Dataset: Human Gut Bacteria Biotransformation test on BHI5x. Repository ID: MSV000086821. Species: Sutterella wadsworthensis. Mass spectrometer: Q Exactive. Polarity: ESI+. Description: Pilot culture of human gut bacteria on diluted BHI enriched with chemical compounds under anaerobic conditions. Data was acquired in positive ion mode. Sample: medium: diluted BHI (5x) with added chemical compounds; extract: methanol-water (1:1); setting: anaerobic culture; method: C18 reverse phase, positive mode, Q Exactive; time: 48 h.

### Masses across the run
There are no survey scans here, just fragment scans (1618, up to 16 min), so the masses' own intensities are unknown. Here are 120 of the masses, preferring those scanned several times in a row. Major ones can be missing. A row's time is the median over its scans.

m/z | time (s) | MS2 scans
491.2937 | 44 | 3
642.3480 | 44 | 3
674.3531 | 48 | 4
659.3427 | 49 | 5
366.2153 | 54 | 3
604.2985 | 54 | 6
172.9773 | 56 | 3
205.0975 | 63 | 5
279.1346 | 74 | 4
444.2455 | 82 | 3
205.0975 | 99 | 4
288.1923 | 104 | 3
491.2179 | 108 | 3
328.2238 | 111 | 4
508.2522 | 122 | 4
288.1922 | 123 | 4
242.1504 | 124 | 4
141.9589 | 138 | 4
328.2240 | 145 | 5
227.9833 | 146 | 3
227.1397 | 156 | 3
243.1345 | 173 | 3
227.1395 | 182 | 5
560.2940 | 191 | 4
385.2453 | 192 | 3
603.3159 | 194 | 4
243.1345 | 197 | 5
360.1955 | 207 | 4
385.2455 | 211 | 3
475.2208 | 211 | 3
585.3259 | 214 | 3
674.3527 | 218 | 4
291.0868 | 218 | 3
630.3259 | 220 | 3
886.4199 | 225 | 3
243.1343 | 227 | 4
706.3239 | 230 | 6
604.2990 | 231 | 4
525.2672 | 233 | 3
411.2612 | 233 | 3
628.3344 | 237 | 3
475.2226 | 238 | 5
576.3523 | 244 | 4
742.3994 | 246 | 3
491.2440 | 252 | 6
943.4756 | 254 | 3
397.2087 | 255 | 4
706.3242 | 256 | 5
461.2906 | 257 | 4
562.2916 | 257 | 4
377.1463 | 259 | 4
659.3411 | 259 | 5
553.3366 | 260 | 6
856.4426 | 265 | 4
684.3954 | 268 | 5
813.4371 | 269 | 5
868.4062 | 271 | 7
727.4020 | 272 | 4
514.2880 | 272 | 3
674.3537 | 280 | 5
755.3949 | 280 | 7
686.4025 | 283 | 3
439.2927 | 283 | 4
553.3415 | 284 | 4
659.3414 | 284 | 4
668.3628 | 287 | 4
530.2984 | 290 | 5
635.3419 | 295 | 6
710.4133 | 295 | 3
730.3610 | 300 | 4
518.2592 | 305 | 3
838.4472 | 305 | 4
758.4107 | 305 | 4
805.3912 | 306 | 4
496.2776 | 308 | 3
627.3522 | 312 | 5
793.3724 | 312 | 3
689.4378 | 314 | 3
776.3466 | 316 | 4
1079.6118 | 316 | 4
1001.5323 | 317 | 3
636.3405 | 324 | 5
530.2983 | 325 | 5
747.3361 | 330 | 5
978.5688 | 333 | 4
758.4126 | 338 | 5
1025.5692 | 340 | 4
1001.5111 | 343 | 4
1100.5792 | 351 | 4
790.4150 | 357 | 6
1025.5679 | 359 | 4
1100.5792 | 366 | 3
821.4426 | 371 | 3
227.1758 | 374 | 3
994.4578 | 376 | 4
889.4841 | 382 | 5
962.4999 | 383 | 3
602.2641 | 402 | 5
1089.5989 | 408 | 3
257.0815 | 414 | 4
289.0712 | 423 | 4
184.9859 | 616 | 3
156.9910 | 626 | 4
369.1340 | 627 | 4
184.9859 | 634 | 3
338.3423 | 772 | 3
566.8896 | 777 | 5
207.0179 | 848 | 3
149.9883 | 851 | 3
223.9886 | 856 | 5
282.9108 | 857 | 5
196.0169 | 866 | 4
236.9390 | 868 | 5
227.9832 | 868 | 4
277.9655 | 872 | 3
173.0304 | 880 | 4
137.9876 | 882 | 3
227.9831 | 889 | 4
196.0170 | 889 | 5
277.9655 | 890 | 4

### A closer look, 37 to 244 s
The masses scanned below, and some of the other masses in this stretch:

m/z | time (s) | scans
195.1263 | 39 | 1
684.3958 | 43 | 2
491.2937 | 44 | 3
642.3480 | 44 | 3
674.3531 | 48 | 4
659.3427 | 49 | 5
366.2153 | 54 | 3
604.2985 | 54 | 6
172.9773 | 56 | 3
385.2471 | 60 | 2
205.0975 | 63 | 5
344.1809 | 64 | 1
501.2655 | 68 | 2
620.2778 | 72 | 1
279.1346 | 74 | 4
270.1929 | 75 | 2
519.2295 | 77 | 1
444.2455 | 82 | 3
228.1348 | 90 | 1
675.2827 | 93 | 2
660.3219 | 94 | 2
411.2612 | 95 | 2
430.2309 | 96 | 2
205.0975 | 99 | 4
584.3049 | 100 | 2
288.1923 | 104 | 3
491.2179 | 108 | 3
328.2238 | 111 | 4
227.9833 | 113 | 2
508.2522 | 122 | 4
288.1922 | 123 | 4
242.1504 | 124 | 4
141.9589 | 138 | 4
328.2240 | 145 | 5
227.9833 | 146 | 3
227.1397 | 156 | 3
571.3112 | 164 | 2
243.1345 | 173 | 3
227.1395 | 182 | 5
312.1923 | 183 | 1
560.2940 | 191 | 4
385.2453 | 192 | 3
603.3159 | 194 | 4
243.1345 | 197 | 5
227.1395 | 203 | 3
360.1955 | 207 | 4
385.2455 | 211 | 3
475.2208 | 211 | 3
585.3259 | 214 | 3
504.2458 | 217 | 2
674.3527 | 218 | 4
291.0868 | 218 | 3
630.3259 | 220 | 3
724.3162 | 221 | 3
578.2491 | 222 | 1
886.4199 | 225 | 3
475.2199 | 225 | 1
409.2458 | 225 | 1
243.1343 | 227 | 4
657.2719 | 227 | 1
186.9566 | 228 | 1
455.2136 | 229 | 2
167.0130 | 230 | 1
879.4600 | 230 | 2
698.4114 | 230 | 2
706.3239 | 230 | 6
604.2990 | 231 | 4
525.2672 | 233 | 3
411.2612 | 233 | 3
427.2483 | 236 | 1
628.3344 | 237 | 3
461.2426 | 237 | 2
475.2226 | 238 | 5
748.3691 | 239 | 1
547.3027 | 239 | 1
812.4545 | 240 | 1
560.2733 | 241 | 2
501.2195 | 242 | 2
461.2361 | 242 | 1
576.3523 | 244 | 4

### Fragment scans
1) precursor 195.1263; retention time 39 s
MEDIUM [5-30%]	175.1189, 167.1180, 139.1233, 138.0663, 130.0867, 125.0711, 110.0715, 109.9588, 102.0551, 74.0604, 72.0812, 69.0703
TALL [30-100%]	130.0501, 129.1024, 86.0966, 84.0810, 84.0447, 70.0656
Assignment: Neutral losses: HF to 175.1189. Fragments with one fitting formula: 139.1233 C8H15N2+, 130.0867 C6H12NO2+, 86.0966 C5H12N+, 84.0810 C5H10N+, 84.0447 C4H6NO+, 74.0604 C3H8NO+, 72.0812 C4H10N+, 70.0656 C4H8N+. Commonly read as 86.0966 (leucine or isoleucine immonium), 84.0810 (lysine or pipecolate immonium), 84.0447 (glutamate or glutamine fragment), though other structures fit.

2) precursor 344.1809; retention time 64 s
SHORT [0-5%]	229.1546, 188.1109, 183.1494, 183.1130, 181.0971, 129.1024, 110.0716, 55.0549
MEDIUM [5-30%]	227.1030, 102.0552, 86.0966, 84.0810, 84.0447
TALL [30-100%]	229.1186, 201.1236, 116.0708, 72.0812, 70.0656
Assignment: C15H26N3O6+; most likely C15H25N3O6 as [M+H]+. No structure assigned. Confidence 1.00. Likely class: Carboxylic acids and derivatives.
Possible structures for C15H25N3O6 [M+H]+ (probability): Val-Glu-Pro, CC(C)C(N)C(=O)NC(CCC(=O)O)C(=O)N1CCCC1C(=O)O, p=0.38; Glu-Val-Pro, CC(C)C(NC(=O)C(N)CCC(=O)O)C(=O)N1CCCC1C(=O)O, p=0.11; other, p=0.51
Peak assignments: 229.1186 = C10H17N2O4+; 227.1030 = C10H15N2O4+; 201.1236 = C9H17N2O3+; 116.0708 = C5H10NO2+; 102.0552 = C4H8NO2+; 86.0966 = C5H12N+; 84.0810 = C5H10N+; 84.0447 = C4H6NO+; 72.0812 = C4H10N+; 70.0656 = C4H8N+

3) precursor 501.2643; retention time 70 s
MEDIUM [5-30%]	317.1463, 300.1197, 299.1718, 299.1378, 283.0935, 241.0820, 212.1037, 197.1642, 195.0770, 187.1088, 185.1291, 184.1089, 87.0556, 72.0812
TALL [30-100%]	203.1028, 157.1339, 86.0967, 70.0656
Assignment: Fragments with one fitting formula: 157.1339 C8H17N2O+, 87.0556 C3H7N2O+, 86.0967 C5H12N+, 72.0812 C4H10N+, 70.0656 C4H8N+. Commonly read as 86.0967 (leucine or isoleucine immonium), 70.0656 (proline immonium), though other structures fit.

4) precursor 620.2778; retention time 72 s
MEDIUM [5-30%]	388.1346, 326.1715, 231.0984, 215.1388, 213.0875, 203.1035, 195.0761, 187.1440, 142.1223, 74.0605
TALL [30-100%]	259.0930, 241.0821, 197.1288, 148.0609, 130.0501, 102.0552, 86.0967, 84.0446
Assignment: C25H42N5O13+; most likely C25H41N5O13 as [M+H]+. No structure assigned. Confidence 0.97. Likely class: Polypeptides.
Possible structures for C25H41N5O13 [M+H]+ (probability): CC(C)CC(N)C(=O)NC(C(=O)NC(CCC(=O)O)C(=O)NC(CCC(=O)O)C(=O)NC(CCC(=O)O)C(=O)O)C(C)O (in silico), p=0.09; CCC(C)C(N)C(=O)NC(C(=O)NC(CCC(=O)O)C(=O)NC(CCC(=O)O)C(=O)NC(CCC(=O)O)C(=O)O)C(C)O (in silico), p=0.04; other, p=0.87
Peak assignments: 388.1346 = C15H22N3O9+; 326.1715 = C15H24N3O5+; 259.0930 = C10H15N2O6+; 241.0821 = C10H13N2O5+; 231.0984 = C9H15N2O5+; 215.1388 = C10H19N2O3+; 213.0875 = C9H13N2O4+; 203.1035 = C8H15N2O4+; 197.1288 = C10H17N2O2+; 195.0761 = C9H11N2O3+; 187.1440 = C9H19N2O2+; 148.0609 = C5H10NO4+; 142.1223 = C8H16NO+; 130.0501 = C5H8NO3+; 102.0552 = C4H8NO2+; 86.0967 = C5H12N+; 84.0446 = C4H6NO+; 74.0605 = C3H8NO+

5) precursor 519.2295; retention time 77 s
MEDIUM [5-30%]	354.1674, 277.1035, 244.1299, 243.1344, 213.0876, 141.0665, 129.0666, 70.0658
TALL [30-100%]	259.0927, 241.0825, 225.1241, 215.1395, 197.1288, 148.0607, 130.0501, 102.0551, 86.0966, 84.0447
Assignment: C21H35N4O11+; most likely C21H34N4O11 as [M+H]+. No structure assigned. Confidence 0.99. Likely class: Polypeptides.
Possible structures for C21H34N4O11 [M+H]+ (probability): CC(C)CC(NC(=O)C(N)CCC(=O)O)C(=O)NC(CCC(=O)O)C(=O)NC(CCC(=O)O)C(=O)O (in silico), p=0.15; other, p=0.85
Peak assignments: 354.1674 = C16H24N3O6+; 277.1035 = C10H17N2O7+; 259.0927 = C10H15N2O6+; 244.1299 = C10H18N3O4+; 243.1344 = C11H19N2O4+; 241.0825 = C10H13N2O5+; 225.1241 = C11H17N2O3+; 215.1395 = C10H19N2O3+; 213.0876 = C9H13N2O4+; 197.1288 = C10H17N2O2+; 148.0607 = C5H10NO4+; 141.0665 = C6H9N2O2+; 130.0501 = C5H8NO3+; 129.0666 = C5H9N2O2+; 102.0551 = C4H8NO2+; 86.0966 = C5H12N+; 84.0447 = C4H6NO+; 70.0658 = C4H8N+

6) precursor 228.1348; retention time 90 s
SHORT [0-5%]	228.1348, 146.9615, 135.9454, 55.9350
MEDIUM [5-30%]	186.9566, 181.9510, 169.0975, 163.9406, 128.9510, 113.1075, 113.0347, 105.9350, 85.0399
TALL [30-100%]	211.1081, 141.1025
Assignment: C10H18N3O3+; most likely C10H17N3O3 as [M+H]+. No structure assigned. Confidence 0.95.
Possible structures for C10H17N3O3 [M+H]+ (probability): CC(C)CC1NC(=O)C(CC(N)=O)NC1=O, p=0.22; Cordycedipeptide A, CCC(C)C1NC(=O)C(CC(N)=O)NC1=O, p=0.09; other, p=0.69
Peak assignments: 228.1348 = precursor; 211.1081 = C10H15N2O3+ (loss of NH3); 169.0975 = C8H13N2O2+ (loss of C2H5NO); 141.1025 = C7H13N2O+ (loss of C3H5NO2); 113.1075 = C6H13N2+; 113.0347 = C4H5N2O2+; 85.0399 = C3H5N2O+

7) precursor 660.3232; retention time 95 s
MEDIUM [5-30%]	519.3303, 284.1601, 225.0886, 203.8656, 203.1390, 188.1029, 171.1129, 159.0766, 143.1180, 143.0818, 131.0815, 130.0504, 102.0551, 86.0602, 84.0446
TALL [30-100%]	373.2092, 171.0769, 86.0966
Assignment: C27H46N7O12+; most likely C27H45N7O12 as [M+H]+. No structure assigned. Confidence 0.97.
Peak assignments: 519.3303 = C26H43N6O5+; 373.2092 = C16H29N4O6+; 284.1601 = C13H22N3O4+; 225.0886 = C11H9N6+; 203.1390 = C9H19N2O3+; 188.1029 = C7H14N3O3+; 171.1129 = C8H15N2O2+; 171.0769 = C7H11N2O3+; 159.0766 = C6H11N2O3+; 143.1180 = C7H15N2O+; 143.0818 = C6H11N2O2+; 131.0815 = C5H11N2O2+; 130.0504 = C5H8NO3+; 102.0551 = C4H8NO2+; 86.0966 = C5H12N+; 86.0602 = C4H8NO+; 84.0446 = C4H6NO+

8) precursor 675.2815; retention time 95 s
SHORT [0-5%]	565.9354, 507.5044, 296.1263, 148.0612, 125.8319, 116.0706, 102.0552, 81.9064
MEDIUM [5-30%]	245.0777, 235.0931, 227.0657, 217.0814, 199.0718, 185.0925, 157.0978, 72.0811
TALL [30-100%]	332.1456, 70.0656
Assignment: C27H43N6O14+; most likely C27H42N6O14 as [M+H]+. No structure assigned. Confidence 0.92.
Possible structures for C27H42N6O14 [M+H]+ (probability): CC(C)C(NC(=O)C(CC(=O)O)NC(=O)C(N)CCC(=O)O)C(=O)N1CCCC1C(=O)NC(CO)C(=O)NC(CCC(=O)O)C(=O)O (in silico), p=0.10; other, p=0.90
Peak assignments: 332.1456 = C13H22N3O7+; 235.0931 = C8H15N2O6+; 227.0657 = C9H11N2O5+; 217.0814 = C8H13N2O5+; 199.0718 = C8H11N2O4+; 185.0925 = C8H13N2O3+; 157.0978 = C7H13N2O2+; 116.0706 = C5H10NO2+; 102.0552 = C4H8NO2+; 72.0811 = C4H10N+; 70.0656 = C4H8N+

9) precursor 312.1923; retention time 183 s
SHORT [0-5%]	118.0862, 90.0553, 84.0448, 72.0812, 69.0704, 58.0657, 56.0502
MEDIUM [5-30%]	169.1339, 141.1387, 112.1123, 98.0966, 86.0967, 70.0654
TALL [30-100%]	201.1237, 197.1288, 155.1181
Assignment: Ion formula probably C15H26N3O4+. Confidence 0.50.
Peak assignments: 201.1237 = C9H17N2O3+; 197.1288 = C10H17N2O2+; 169.1339 = C9H17N2O+; 155.1181 = C8H15N2O+; 141.1387 = C8H17N2+; 112.1123 = C7H14N+; 98.0966 = C6H12N+; 86.0967 = C5H12N+; 70.0654 = C4H8N+; 56.0502 = C3H6N+

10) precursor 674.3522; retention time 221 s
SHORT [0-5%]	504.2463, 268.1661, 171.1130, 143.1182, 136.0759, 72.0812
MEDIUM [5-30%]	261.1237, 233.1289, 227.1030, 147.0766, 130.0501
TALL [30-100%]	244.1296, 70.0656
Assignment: Tentatively CC(N)C(=O)NC(C(=O)N1CCCC1C(=O)NC(Cc1ccc(O)cc1)C(=O)N1CCCC1C(=O)NC(CCC(N)=O)C(=O)O)C(C)C or a related isomer (C32H47N7O9, [M+H]+). Confidence 0.52. Likely class: Carboxylic acids and derivatives.
Possible structures for C32H47N7O9 [M+H]+ (probability): CC(N)C(=O)NC(C(=O)N1CCCC1C(=O)NC(Cc1ccc(O)cc1)C(=O)N1CCCC1C(=O)NC(CCC(N)=O)C(=O)O)C(C)C, p=0.47; other, p=0.53
Peak assignments: 504.2463 = C24H34N5O7+; 261.1237 = C14H17N2O3+; 244.1296 = C10H18N3O4+; 233.1289 = C13H17N2O2+; 227.1030 = C10H15N2O4+; 147.0766 = C5H11N2O3+; 143.1182 = C7H15N2O+; 130.0501 = C5H8NO3+; 70.0656 = C4H8N+

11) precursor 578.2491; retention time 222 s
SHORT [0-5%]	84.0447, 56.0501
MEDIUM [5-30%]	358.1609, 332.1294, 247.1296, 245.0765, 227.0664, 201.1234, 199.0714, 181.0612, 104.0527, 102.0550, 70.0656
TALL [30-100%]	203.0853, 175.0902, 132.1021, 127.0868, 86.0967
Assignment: C23H40N5O10S+; most likely C23H39N5O10S as [M+H]+. No structure assigned. Confidence 0.99. Likely class: Carboxylic acids and derivatives.
Possible structures for C23H39N5O10S [M+H]+ (probability): CCC(C)C(NC(=O)C(CC(=O)O)NC(=O)C(CCC(=O)O)NC(=O)C(CCSC)NC(=O)C(C)N)C(=O)O (in silico), p=0.10; other, p=0.90
Peak assignments: 358.1609 = C15H24N3O7+; 247.1296 = C10H19N2O5+; 245.0765 = C9H13N2O6+; 227.0664 = C9H11N2O5+; 201.1234 = C9H17N2O3+; 199.0714 = C8H11N2O4+; 181.0612 = C8H9N2O3+; 175.0902 = C7H15N2OS+; 132.1021 = C6H14NO2+; 127.0868 = C6H11N2O+; 104.0527 = C4H10NS+; 102.0550 = C4H8NO2+; 86.0967 = C5H12N+; 84.0447 = C4H6NO+; 70.0656 = C4H8N+; 56.0501 = C3H6N+

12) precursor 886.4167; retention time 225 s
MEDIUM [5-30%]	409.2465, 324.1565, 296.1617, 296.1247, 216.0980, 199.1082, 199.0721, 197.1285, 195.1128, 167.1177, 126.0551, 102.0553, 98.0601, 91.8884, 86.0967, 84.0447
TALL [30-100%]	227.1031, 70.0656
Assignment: Fragments with one fitting formula: 126.0551 C6H8NO2+, 102.0553 C4H8NO2+, 98.0601 C5H8NO+, 86.0967 C5H12N+, 84.0447 C4H6NO+, 70.0656 C4H8N+. Commonly read as 70.0656 (proline immonium), though other structures fit.

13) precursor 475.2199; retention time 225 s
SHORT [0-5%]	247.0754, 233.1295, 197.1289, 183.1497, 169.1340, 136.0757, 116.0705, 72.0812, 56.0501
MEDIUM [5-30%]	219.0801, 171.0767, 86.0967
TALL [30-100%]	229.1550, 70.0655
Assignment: Fragments with one fitting formula: 171.0767 C7H11N2O3+, 86.0967 C5H12N+, 70.0655 C4H8N+. Commonly read as 70.0655 (proline immonium), though other structures fit. Formula candidates: C23H31N4O7+ 0.24.

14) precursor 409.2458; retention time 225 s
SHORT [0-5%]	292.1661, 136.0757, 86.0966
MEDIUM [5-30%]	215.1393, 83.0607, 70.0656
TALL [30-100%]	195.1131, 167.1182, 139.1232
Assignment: C20H33N4O5+; most likely C20H32N4O5 as [M+H]+. No structure assigned. Confidence 0.93. Likely class: Carboxylic acids and derivatives.
Peak assignments: 215.1393 = C10H19N2O3+; 195.1131 = C10H15N2O2+; 167.1182 = C9H15N2O+; 139.1232 = C8H15N2+; 83.0607 = C4H7N2+; 70.0656 = C4H8N+

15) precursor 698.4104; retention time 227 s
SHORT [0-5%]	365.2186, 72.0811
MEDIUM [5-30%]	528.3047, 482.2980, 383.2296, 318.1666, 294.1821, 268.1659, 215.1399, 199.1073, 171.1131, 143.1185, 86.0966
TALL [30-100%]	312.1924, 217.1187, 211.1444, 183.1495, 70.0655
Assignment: C32H56N7O10+; most likely C32H55N7O10 as [M+H]+. No structure assigned. Confidence 0.84.
Peak assignments: 528.3047 = C24H42N5O8+; 318.1666 = C13H24N3O6+; 312.1924 = C15H26N3O4+; 294.1821 = C15H24N3O3+; 268.1659 = C13H22N3O3+; 217.1187 = C9H17N2O4+; 215.1399 = C10H19N2O3+; 211.1444 = C11H19N2O2+; 199.1073 = C9H15N2O3+; 183.1495 = C10H19N2O+; 171.1131 = C8H15N2O2+; 143.1185 = C7H15N2O+; 86.0966 = C5H12N+; 72.0811 = C4H10N+; 70.0655 = C4H8N+

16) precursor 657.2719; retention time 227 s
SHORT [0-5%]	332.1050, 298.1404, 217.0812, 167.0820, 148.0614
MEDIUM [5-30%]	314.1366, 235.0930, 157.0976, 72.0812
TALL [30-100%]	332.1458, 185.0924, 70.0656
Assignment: Ion formula probably C27H41N6O13+. Confidence 0.52.
Peak assignments: 332.1458 = C13H22N3O7+; 235.0930 = C8H15N2O6+; 185.0924 = C8H13N2O3+; 167.0820 = C8H11N2O2+; 157.0976 = C7H13N2O2+; 72.0812 = C4H10N+; 70.0656 = C4H8N+

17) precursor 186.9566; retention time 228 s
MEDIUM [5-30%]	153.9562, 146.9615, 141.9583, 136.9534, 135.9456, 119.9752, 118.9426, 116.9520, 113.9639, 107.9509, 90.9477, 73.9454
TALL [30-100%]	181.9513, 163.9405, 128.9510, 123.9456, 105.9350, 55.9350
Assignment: Likely inorganic or metal-containing ion. Confidence 0.80.

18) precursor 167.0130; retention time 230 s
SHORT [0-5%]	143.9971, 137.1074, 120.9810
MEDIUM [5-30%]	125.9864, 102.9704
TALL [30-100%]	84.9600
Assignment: Likely calcium adduct ion: CaC5H7N2O2+. Confidence 0.89.

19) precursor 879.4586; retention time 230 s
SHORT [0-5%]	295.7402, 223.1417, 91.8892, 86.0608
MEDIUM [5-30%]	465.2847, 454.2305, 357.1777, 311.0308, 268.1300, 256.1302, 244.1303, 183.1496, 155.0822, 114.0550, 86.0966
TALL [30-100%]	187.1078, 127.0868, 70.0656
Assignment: Ion formula probably C39H63N10O13+. Confidence 0.66.
Peak assignments: 223.1417 = C8H15N8+; 187.1078 = C8H15N2O3+; 183.1496 = C10H19N2O+; 155.0822 = C7H11N2O2+; 127.0868 = C6H11N2O+; 114.0550 = C5H8NO2+; 86.0966 = C5H12N+; 86.0608 = C4H8NO+; 70.0656 = C4H8N+

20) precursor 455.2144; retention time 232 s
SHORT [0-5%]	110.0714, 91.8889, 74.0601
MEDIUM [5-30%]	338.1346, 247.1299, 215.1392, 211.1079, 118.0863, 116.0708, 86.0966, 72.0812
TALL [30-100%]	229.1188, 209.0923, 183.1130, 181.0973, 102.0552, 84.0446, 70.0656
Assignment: C20H31N4O8+; most likely C20H30N4O8 as [M+H]+. No structure assigned. Confidence 0.87. Likely class: Polypeptides.
Possible structures for C20H32N4O9 [M+H-H2O]+ (probability): CC(C)C(NC(=O)C(CCC(=O)O)NC(=O)C1CCCN1C(=O)C(N)CCC(=O)O)C(=O)O (in silico), p=0.10; other, p=0.90
Peak assignments: 338.1346 = C15H20N3O6+; 247.1299 = C10H19N2O5+; 229.1188 = C10H17N2O4+; 215.1392 = C10H19N2O3+; 211.1079 = C10H15N2O3+; 209.0923 = C10H13N2O3+; 183.1130 = C9H15N2O2+; 181.0973 = C9H13N2O2+; 118.0863 = C5H12NO2+; 116.0708 = C5H10NO2+; 110.0714 = C5H8N3+; 102.0552 = C4H8NO2+; 86.0966 = C5H12N+; 84.0446 = C4H6NO+; 74.0601 = C3H8NO+; 72.0812 = C4H10N+; 70.0656 = C4H8N+

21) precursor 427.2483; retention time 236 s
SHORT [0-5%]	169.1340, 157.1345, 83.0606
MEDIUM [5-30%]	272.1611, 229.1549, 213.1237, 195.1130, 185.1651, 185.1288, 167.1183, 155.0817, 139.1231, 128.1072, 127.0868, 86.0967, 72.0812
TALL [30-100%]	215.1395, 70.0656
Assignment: Fragments with one fitting formula: 167.1183 C9H15N2O+, 155.0817 C7H11N2O2+, 139.1231 C8H15N2+, 128.1072 C7H14NO+, 127.0868 C6H11N2O+, 86.0967 C5H12N+, 72.0812 C4H10N+, 70.0656 C4H8N+. Commonly read as 86.0967 (leucine or isoleucine immonium), 70.0656 (proline immonium), though other structures fit.

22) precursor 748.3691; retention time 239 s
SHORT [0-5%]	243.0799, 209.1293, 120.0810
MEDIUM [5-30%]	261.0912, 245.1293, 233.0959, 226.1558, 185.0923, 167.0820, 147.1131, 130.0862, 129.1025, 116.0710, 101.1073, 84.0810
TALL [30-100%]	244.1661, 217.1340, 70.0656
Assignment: [M+H]+ of C35H53N7O9S; probably CSCCC(NC(=O)C(N)CCC(=O)O)C(=O)N1CCCC1C(=O)NC(Cc1ccccc1)C(=O)N1CCCC1C(=O)NC(CCCCN)C(=O)O or a near isomer. Confidence 0.78.
Peak assignments: 245.1293 = C14H17N2O2+; 244.1661 = C11H22N3O3+; 226.1558 = C11H20N3O2+; 217.1340 = C13H17N2O+; 185.0923 = C8H13N2O3+; 167.0820 = C8H11N2O2+; 147.1131 = C6H15N2O2+; 130.0862 = C6H12NO2+; 129.1025 = C6H13N2O+; 120.0810 = C8H10N+; 116.0710 = C5H10NO2+; 101.1073 = C5H13N2+; 84.0810 = C5H10N+; 70.0656 = C4H8N+

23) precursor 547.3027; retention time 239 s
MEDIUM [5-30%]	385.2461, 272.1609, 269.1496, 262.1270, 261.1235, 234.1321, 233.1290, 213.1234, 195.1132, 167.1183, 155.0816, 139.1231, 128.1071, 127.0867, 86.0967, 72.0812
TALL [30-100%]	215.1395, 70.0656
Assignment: Fragments with one fitting formula: 167.1183 C9H15N2O+, 155.0816 C7H11N2O2+, 139.1231 C8H15N2+, 128.1071 C7H14NO+, 127.0867 C6H11N2O+, 86.0967 C5H12N+, 72.0812 C4H10N+, 70.0656 C4H8N+. Commonly read as 70.0656 (proline immonium), though other structures fit.

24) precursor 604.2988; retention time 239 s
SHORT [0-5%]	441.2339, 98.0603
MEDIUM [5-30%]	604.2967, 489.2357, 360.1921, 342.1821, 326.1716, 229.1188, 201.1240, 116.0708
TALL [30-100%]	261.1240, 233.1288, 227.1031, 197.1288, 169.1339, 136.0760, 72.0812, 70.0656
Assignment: Tentatively beta-casochemotide-1, CC(C)C(NC(=O)C1CCCN1C(=O)C(N)Cc1ccc(O)cc1)C(=O)NC(CCC(=O)O)C(=O)N1CCCC1C(=O)O or a related isomer (C29H41N5O9, [M+H]+). Confidence 0.52. Likely class: Polypeptides.
Peak assignments: 604.2967 = precursor; 489.2357 = C24H33N4O7+; 441.2339 = C20H33N4O7+; 360.1921 = C19H26N3O4+; 342.1821 = C19H24N3O3+; 326.1716 = C15H24N3O5+; 261.1240 = C14H17N2O3+; 233.1288 = C13H17N2O2+; 229.1188 = C10H17N2O4+; 227.1031 = C10H15N2O4+; 201.1240 = C9H17N2O3+; 197.1288 = C10H17N2O2+; 169.1339 = C9H17N2O+; 136.0760 = C8H10NO+; 116.0708 = C5H10NO2+; 72.0812 = C4H10N+; 70.0656 = C4H8N+

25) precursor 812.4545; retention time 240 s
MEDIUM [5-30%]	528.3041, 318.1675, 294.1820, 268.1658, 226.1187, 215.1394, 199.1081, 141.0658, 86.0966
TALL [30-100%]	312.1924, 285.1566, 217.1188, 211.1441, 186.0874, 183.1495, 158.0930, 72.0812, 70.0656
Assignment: Ion formula probably C36H62N9O12+. Confidence 0.74.
Peak assignments: 312.1924 = C15H26N3O4+; 294.1820 = C15H24N3O3+; 268.1658 = C13H22N3O3+; 226.1187 = C10H16N3O3+; 217.1188 = C9H17N2O4+; 215.1394 = C10H19N2O3+; 211.1441 = C11H19N2O2+; 199.1081 = C9H15N2O3+; 186.0874 = C7H12N3O3+; 183.1495 = C10H19N2O+; 158.0930 = C6H12N3O2+; 141.0658 = C6H9N2O2+; 86.0966 = C5H12N+; 72.0812 = C4H10N+; 70.0656 = C4H8N+

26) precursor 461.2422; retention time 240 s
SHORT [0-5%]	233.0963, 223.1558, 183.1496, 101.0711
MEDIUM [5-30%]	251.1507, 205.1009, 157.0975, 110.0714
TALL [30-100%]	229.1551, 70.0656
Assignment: Ion formula probably C20H37N4O6S+. Confidence 0.88. Likely class: Carboxylic acids and derivatives. This scan alone may not settle the call.
Peak assignments: 251.1507 = C12H19N4O2+; 229.1551 = C11H21N2O3+; 223.1558 = C11H19N4O+; 157.0975 = C7H13N2O2+; 110.0714 = C5H8N3+; 70.0656 = C4H8N+

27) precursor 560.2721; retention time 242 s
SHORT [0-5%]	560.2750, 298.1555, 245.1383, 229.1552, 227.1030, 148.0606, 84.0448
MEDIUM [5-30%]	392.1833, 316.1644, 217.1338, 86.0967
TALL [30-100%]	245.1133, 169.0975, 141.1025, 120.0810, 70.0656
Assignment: [M+H]+ of C27H37N5O8; probably CC(N)C(=O)N1CCCC1C(=O)NC(Cc1ccccc1)C(=O)N1CCCC1C(=O)NC(CCC(=O)O)C(=O)O or a near isomer. Confidence 0.77. Likely class: Polypeptides.
Peak assignments: 560.2750 = precursor; 392.1833 = C19H26N3O6+; 245.1133 = C10H17N2O5+; 217.1338 = C13H17N2O+; 169.0975 = C8H13N2O2+; 141.1025 = C7H13N2O+; 120.0810 = C8H10N+; 86.0967 = C5H12N+; 70.0656 = C4H8N+

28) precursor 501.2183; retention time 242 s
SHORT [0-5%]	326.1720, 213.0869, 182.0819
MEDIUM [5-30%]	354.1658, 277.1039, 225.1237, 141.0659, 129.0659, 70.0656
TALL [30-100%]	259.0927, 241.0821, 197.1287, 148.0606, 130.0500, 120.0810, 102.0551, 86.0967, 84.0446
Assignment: C21H33N4O10+; most likely C21H32N4O10 as [M+H]+. No structure assigned. Confidence 0.88.
Possible structures for C21H32N4O10 [M+H]+ (probability): CC(C)CC(NC(=O)C1CCC(=O)N1)C(=O)NC(CCC(=O)O)C(=O)NC(CCC(=O)O)C(=O)O (in silico), p=0.13; CCC(C)C(NC(=O)C1CCC(=O)N1)C(=O)NC(CCC(=O)O)C(=O)NC(CCC(=O)O)C(=O)O (in silico), p=0.05; other, p=0.82
Peak assignments: 354.1658 = C16H24N3O6+; 326.1720 = C15H24N3O5+; 277.1039 = C10H17N2O7+; 259.0927 = C10H15N2O6+; 241.0821 = C10H13N2O5+; 225.1237 = C11H17N2O3+; 213.0869 = C9H13N2O4+; 197.1287 = C10H17N2O2+; 148.0606 = C5H10NO4+; 141.0659 = C6H9N2O2+; 130.0500 = C5H8NO3+; 129.0659 = C5H9N2O2+; 120.0810 = C8H10N+; 102.0551 = C4H8NO2+; 86.0967 = C5H12N+; 84.0446 = C4H6NO+; 70.0656 = C4H8N+

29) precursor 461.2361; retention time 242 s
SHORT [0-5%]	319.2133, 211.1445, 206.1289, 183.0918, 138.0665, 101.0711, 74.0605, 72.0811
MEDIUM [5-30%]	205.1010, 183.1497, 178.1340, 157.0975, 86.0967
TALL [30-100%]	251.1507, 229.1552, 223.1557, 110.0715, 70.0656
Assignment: Fragments with one fitting formula: 157.0975 C7H13N2O2+, 110.0715 C5H8N3+, 86.0967 C5H12N+, 70.0656 C4H8N+. Commonly read as 110.0715 (histidine immonium), 70.0656 (proline immonium), though other structures fit. Formula candidates: C18H33N6O8+ 0.33.

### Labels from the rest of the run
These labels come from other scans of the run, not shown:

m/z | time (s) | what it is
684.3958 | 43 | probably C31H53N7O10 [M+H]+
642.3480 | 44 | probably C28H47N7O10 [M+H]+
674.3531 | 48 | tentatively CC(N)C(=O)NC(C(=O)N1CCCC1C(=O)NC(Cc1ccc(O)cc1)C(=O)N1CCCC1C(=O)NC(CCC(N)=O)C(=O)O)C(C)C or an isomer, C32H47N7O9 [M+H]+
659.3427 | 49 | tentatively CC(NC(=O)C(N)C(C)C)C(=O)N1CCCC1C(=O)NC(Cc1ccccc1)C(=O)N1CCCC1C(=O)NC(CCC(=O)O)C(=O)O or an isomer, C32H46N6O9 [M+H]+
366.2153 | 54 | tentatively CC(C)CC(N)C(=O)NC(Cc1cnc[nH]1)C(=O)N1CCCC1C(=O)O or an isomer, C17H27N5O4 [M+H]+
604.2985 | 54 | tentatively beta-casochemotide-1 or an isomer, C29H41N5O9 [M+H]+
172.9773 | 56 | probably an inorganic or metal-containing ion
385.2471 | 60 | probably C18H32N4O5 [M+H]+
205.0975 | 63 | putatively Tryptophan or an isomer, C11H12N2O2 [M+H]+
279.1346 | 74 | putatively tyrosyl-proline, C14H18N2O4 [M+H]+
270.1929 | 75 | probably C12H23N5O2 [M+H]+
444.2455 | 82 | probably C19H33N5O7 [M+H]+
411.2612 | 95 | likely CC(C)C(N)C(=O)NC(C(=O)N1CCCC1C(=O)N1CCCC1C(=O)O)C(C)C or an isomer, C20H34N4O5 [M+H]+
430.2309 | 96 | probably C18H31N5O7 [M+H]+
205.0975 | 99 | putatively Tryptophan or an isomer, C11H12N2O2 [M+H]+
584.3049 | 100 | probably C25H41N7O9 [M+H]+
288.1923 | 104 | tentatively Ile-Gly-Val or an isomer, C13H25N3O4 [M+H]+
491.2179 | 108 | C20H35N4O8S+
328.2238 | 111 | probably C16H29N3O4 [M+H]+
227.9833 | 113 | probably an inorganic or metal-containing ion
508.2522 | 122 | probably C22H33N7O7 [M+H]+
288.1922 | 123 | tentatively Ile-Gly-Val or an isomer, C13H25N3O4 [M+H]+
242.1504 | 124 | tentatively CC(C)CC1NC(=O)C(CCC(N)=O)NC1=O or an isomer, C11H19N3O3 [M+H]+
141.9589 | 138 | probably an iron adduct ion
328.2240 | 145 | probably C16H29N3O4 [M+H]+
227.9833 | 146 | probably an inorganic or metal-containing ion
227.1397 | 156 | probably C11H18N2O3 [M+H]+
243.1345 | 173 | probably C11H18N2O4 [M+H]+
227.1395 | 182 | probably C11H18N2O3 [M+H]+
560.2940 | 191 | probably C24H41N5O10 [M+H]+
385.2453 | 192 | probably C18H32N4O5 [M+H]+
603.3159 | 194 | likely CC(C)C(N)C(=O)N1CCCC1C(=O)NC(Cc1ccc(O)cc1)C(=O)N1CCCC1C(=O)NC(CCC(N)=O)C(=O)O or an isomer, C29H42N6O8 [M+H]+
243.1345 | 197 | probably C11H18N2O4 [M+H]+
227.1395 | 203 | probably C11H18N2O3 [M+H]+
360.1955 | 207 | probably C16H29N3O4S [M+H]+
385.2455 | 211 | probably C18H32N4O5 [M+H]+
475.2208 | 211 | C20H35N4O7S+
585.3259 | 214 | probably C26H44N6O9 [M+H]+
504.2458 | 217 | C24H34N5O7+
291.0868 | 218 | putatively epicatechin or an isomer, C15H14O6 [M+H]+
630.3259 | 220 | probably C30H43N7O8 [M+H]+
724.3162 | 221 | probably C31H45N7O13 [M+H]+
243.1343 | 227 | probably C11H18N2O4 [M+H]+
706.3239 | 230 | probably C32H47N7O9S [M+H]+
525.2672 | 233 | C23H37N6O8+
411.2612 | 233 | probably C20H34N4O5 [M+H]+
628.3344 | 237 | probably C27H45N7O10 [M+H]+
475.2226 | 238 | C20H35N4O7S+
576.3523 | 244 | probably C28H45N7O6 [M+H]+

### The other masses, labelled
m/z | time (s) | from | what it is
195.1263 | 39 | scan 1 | unknown
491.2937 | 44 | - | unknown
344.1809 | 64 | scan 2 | probably C15H25N3O6 [M+H]+
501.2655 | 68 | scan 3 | unknown
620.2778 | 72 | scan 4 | probably C25H41N5O13 [M+H]+
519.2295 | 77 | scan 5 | probably C21H34N4O11 [M+H]+
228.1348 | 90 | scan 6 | probably C10H17N3O3 [M+H]+
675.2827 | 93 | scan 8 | probably C27H42N6O14 [M+H]+
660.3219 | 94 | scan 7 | probably C27H45N7O12 [M+H]+
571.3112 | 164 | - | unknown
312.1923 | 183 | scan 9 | tentatively C15H26N3O4+
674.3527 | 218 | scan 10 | tentatively CC(N)C(=O)NC(C(=O)N1CCCC1C(=O)NC(Cc1ccc(O)cc1)C(=O)N1CCCC1C(=O)NC(CCC(N)=O)C(=O)O)C(C)C or an isomer, C32H47N7O9 [M+H]+
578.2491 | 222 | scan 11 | probably C23H39N5O10S [M+H]+
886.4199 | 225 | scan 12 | unknown
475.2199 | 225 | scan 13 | unknown
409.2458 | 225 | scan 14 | probably C20H32N4O5 [M+H]+
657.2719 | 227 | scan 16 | tentatively C27H41N6O13+
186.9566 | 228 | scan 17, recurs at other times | probably an inorganic or metal-containing ion (perhaps background, or a peak's tail)
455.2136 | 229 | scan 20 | probably C20H30N4O8 [M+H]+
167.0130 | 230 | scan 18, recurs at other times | probably a calcium adduct ion (perhaps background, or a peak's tail)
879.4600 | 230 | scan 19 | tentatively C39H63N10O13+
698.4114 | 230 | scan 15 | probably C32H55N7O10 [M+H]+
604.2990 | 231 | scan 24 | tentatively beta-casochemotide-1 or an isomer, C29H41N5O9 [M+H]+
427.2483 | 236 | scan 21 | unknown
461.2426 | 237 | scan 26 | tentatively C20H37N4O6S+
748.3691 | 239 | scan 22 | likely CSCCC(NC(=O)C(N)CCC(=O)O)C(=O)N1CCCC1C(=O)NC(Cc1ccccc1)C(=O)N1CCCC1C(=O)NC(CCCCN)C(=O)O or an isomer, C35H53N7O9S [M+H]+
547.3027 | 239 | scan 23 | unknown
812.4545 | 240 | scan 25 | tentatively C36H62N9O12+
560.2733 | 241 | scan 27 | likely CC(N)C(=O)N1CCCC1C(=O)NC(Cc1ccccc1)C(=O)N1CCCC1C(=O)NC(CCC(=O)O)C(=O)O or an isomer, C27H37N5O8 [M+H]+
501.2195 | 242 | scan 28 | probably C21H32N4O10 [M+H]+
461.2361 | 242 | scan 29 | unknown